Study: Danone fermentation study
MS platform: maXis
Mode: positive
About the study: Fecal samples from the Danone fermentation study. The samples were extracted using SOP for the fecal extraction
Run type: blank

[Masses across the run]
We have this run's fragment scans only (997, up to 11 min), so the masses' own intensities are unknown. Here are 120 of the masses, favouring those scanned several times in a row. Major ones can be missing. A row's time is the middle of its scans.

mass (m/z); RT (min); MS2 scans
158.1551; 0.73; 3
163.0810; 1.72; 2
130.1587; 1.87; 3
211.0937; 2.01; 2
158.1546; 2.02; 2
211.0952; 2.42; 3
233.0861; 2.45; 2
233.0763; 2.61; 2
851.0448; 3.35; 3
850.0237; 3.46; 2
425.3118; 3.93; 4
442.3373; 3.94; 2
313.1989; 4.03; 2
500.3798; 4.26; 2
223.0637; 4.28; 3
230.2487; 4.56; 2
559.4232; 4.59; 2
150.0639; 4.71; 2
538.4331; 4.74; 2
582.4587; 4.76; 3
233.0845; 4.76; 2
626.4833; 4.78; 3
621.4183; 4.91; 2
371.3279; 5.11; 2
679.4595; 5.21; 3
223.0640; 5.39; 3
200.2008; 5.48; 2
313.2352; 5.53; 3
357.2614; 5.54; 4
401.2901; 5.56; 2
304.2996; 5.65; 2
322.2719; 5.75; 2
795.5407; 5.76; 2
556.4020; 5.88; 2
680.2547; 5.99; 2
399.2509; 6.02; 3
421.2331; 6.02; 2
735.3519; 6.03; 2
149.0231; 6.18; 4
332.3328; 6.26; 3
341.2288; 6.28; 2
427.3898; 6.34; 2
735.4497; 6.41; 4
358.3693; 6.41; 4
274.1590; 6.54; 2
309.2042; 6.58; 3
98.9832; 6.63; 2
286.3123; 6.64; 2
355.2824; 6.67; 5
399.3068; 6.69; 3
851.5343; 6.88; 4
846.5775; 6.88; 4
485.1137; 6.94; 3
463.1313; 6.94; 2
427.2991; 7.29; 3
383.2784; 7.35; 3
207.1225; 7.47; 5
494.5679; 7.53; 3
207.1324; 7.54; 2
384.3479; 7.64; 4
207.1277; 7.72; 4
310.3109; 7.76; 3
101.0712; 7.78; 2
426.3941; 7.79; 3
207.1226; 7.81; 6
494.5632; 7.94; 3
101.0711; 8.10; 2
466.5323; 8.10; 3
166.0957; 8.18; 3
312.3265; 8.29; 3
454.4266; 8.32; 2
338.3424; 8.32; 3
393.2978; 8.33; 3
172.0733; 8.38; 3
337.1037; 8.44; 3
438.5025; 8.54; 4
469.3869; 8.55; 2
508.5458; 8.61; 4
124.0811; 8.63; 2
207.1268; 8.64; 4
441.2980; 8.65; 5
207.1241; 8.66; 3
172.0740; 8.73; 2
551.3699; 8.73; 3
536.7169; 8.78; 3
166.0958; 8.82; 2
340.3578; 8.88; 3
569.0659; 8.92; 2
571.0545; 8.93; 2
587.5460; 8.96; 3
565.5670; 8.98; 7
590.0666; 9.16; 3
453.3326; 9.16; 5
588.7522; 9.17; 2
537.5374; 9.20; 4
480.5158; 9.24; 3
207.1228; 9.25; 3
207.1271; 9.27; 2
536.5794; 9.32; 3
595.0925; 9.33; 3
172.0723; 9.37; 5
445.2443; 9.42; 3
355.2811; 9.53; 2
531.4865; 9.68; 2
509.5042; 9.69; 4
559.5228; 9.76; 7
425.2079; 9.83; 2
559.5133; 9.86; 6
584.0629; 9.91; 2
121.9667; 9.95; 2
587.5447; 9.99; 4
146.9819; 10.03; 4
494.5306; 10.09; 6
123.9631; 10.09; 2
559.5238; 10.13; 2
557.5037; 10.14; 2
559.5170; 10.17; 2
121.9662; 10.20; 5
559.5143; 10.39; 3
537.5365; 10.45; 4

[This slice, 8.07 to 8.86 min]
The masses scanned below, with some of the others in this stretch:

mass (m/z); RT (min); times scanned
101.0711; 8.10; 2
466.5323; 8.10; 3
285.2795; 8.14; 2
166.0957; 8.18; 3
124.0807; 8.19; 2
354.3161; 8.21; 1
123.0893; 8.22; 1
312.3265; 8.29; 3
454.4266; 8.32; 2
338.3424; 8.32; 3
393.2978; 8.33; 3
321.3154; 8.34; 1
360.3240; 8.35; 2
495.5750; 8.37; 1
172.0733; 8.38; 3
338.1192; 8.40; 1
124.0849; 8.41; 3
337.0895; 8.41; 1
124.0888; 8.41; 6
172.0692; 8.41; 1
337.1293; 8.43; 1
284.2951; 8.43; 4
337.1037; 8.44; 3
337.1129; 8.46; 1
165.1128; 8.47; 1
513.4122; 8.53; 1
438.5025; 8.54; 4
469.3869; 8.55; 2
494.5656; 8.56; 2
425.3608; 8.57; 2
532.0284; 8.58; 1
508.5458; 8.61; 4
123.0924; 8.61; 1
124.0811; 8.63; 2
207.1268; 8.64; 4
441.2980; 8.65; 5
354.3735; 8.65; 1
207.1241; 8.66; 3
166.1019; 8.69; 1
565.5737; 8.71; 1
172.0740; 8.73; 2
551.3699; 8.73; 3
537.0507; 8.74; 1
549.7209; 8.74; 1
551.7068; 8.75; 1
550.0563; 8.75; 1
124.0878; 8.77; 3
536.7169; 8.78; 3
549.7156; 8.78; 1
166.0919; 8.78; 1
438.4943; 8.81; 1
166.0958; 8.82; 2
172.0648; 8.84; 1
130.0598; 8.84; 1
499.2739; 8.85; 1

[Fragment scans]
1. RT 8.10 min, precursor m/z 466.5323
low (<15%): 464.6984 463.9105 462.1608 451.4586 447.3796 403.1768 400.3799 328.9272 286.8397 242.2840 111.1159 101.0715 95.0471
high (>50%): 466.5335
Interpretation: Small ions: 111.1159 C8H15+, 101.0715 C4H9N2O+.

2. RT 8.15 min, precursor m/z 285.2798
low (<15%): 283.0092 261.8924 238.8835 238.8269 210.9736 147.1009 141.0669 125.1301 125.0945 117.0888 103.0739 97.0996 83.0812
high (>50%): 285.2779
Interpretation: Best ion formula, uncertain: C18H37O2+. A better scan would help confirm this.

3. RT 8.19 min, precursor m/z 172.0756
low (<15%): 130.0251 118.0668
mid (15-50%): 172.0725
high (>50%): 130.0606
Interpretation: Best ion formula, uncertain: C11H10NO+. Some main peaks are unassigned, so the spectrum may be mixed.

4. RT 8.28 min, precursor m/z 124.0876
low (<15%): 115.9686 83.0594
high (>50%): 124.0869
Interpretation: Best ion formula, uncertain: C6H10N3+.

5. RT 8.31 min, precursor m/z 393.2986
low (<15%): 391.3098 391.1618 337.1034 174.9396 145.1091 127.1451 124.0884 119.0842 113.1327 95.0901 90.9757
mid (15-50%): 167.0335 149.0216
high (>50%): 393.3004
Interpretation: Small ions: 113.1327 C8H17+.

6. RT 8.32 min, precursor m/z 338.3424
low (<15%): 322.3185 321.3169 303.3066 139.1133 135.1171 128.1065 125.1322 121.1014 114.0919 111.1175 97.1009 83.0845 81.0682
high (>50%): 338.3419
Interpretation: Composition C22H44NO+; not identified further. Class: Fatty Acyls.
Peaks:
- 83.0845 C6H11+
- 97.1009 C7H13+
- 111.1175 C8H15+
- 114.0919 C6H12NO+
- 121.1014 C9H13+
- 125.1322 C9H17+
- 128.1065 C7H14NO+
- 135.1171 C10H15+
- 338.3419 precursor

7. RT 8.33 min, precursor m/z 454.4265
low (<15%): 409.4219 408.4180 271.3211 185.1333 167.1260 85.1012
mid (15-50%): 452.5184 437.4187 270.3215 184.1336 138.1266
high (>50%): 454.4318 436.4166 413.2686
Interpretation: Precursor loses H2O to 436.4166. Small ions: 138.1266 C9H16N+, 85.1012 C6H13+.

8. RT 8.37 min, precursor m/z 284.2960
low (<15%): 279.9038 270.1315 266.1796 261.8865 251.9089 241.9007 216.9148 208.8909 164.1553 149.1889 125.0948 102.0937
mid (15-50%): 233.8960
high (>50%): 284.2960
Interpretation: Best ion formula, uncertain: C18H38NO+. A better scan would help confirm this.

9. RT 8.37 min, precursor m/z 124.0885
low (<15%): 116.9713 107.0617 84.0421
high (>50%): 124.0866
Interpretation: Best ion formula, uncertain: C6H10N3+.

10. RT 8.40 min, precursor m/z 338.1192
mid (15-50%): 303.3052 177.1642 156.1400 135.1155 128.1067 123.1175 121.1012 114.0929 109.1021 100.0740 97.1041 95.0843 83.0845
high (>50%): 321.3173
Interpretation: Small ions: 123.1175 C9H15+, 121.1012 C9H13+, 83.0845 C6H11+.

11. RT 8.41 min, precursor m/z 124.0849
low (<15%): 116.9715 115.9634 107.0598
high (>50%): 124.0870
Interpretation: Likely inorganic or metal-containing ion.

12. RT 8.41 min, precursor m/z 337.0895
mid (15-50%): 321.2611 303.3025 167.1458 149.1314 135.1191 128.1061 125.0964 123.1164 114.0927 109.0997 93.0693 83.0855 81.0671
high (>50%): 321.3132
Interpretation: Small ions: 125.0964 C8H13O+, 123.1164 C9H15+, 93.0693 C7H9+, 83.0855 C6H11+.

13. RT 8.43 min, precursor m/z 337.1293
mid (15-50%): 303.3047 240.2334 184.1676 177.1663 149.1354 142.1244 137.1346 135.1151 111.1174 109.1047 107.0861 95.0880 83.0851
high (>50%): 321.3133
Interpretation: Small ions: 111.1174 C8H15+, 107.0861 C8H11+, 83.0851 C6H11+.

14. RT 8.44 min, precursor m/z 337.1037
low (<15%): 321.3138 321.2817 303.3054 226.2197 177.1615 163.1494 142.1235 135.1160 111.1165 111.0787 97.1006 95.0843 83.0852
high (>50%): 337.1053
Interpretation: Best ion formula, uncertain: C18H18NaO5+. This spectrum alone may not be enough to confirm it.

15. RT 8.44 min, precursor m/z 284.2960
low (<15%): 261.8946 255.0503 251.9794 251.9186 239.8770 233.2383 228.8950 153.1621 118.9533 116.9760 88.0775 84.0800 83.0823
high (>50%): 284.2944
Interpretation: Best ion formula, uncertain: C18H38NO+. A better scan would help confirm this.

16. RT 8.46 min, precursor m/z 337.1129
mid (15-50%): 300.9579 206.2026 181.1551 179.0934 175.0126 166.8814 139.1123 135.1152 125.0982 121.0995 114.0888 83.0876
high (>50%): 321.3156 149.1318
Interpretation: Not annotated.

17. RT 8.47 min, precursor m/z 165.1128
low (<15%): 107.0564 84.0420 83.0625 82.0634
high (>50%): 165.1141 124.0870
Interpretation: Best ion formula, uncertain: C8H13N4+.
Peaks:
- 124.0870 C6H10N3+ (loss of C2H3N)
- 165.1141 precursor

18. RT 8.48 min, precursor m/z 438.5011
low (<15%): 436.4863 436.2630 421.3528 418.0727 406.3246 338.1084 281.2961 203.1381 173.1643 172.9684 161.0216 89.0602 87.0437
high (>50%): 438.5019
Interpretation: Small ions: 89.0602 C4H9O2+, 87.0437 C4H7O2+. Often a marker: 89.0602 (polyethylene glycol unit); isomers are possible.

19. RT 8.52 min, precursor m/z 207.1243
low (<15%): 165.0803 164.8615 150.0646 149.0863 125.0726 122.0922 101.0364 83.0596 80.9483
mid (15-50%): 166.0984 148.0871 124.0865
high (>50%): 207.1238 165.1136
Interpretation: Best ion formula, uncertain: C10H15N4O+. A better scan would help confirm this.
Peaks:
- 83.0596 C4H7N2+ (loss of C6H8N2O)
- 124.0865 C6H10N3+ (loss of C4H5NO)
- 148.0871 C8H10N3+ (loss of C2H5NO)
- 165.1136 C8H13N4+ (loss of C2H2O)
- 207.1238 precursor

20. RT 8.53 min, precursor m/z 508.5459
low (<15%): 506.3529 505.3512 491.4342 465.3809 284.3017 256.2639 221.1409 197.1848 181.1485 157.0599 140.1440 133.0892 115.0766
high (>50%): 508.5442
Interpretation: Small ions: 157.0599 C6H9N2O3+, 140.1440 C9H18N+.

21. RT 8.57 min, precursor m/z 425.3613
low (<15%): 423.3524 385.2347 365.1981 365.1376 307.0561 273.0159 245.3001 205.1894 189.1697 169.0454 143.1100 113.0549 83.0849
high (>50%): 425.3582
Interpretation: Small ions: 83.0849 C6H11+.

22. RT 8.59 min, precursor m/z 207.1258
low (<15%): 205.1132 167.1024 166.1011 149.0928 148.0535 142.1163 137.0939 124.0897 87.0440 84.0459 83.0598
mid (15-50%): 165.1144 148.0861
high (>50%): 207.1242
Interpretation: Precursor loses C2H2O to 165.1144.

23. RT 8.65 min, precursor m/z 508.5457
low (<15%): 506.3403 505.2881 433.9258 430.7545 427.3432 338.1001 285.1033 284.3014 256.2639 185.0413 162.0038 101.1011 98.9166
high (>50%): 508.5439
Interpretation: Best ion formula, uncertain: C34H70NO+.

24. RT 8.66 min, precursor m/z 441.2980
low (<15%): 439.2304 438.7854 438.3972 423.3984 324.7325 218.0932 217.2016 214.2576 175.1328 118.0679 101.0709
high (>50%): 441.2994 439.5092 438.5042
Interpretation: Composition C26H42NaO4+; not identified further. This ion alone may not settle the call. Some main peaks are unassigned, so the spectrum may be mixed.

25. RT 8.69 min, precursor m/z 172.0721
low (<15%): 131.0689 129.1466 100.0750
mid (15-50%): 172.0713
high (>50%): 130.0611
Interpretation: C6H10N3O3+; most likely C6H9N3O3 as [M+H]+. No structure assigned.
Peaks:
- 100.0750 C5H10NO+ (loss of CN2O2)
- 130.0611 C4H8N3O2+ (loss of C2H2O)
- 172.0713 precursor

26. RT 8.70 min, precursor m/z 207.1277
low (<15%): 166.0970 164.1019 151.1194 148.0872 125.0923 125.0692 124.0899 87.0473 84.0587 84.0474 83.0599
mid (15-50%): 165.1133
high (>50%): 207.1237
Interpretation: No annotation.

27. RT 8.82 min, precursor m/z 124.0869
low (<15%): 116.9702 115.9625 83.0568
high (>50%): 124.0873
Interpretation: Best ion formula, uncertain: C6H10N3+. A better scan would help confirm this.

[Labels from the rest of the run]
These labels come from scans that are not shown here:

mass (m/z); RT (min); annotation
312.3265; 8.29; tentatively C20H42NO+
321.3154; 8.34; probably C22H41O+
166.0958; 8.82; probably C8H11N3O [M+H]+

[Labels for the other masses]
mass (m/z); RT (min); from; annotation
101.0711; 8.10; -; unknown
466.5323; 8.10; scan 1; unknown
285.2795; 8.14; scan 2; tentatively C18H37O2+
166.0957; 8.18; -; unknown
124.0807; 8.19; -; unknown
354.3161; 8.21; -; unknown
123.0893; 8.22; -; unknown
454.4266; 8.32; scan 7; unknown
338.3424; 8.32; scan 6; C22H44NO+
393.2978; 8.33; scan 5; unknown
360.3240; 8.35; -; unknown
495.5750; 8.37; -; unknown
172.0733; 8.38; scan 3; tentatively C11H10NO+ (the spectrum may be mixed)
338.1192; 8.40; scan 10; unknown
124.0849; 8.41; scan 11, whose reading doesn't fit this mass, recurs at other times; unknown (perhaps background, or a peak's tail)
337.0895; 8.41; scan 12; unknown
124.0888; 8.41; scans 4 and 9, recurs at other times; tentatively C6H10N3+ (perhaps background, or a peak's tail)
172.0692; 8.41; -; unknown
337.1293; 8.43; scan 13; unknown
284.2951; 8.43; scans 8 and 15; tentatively C18H38NO+
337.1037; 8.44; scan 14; tentatively C18H18NaO5+
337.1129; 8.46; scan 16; unknown
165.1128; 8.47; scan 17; tentatively C8H13N4+
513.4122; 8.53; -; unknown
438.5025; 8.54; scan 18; unknown
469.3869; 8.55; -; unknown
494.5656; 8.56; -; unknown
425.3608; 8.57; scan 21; unknown
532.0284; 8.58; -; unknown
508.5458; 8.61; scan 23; tentatively C34H70NO+
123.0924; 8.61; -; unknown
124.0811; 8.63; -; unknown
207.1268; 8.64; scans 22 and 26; unknown
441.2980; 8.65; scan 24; probably C26H42NaO4+ (the spectrum may be mixed)
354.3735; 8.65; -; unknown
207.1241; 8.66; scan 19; tentatively C10H15N4O+
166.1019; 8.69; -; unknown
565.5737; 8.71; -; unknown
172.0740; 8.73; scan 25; probably C6H9N3O3 [M+H]+
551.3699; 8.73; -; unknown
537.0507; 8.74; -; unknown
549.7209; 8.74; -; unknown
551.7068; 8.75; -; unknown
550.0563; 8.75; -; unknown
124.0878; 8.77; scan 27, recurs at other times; tentatively C6H10N3+ (perhaps background, or a peak's tail)
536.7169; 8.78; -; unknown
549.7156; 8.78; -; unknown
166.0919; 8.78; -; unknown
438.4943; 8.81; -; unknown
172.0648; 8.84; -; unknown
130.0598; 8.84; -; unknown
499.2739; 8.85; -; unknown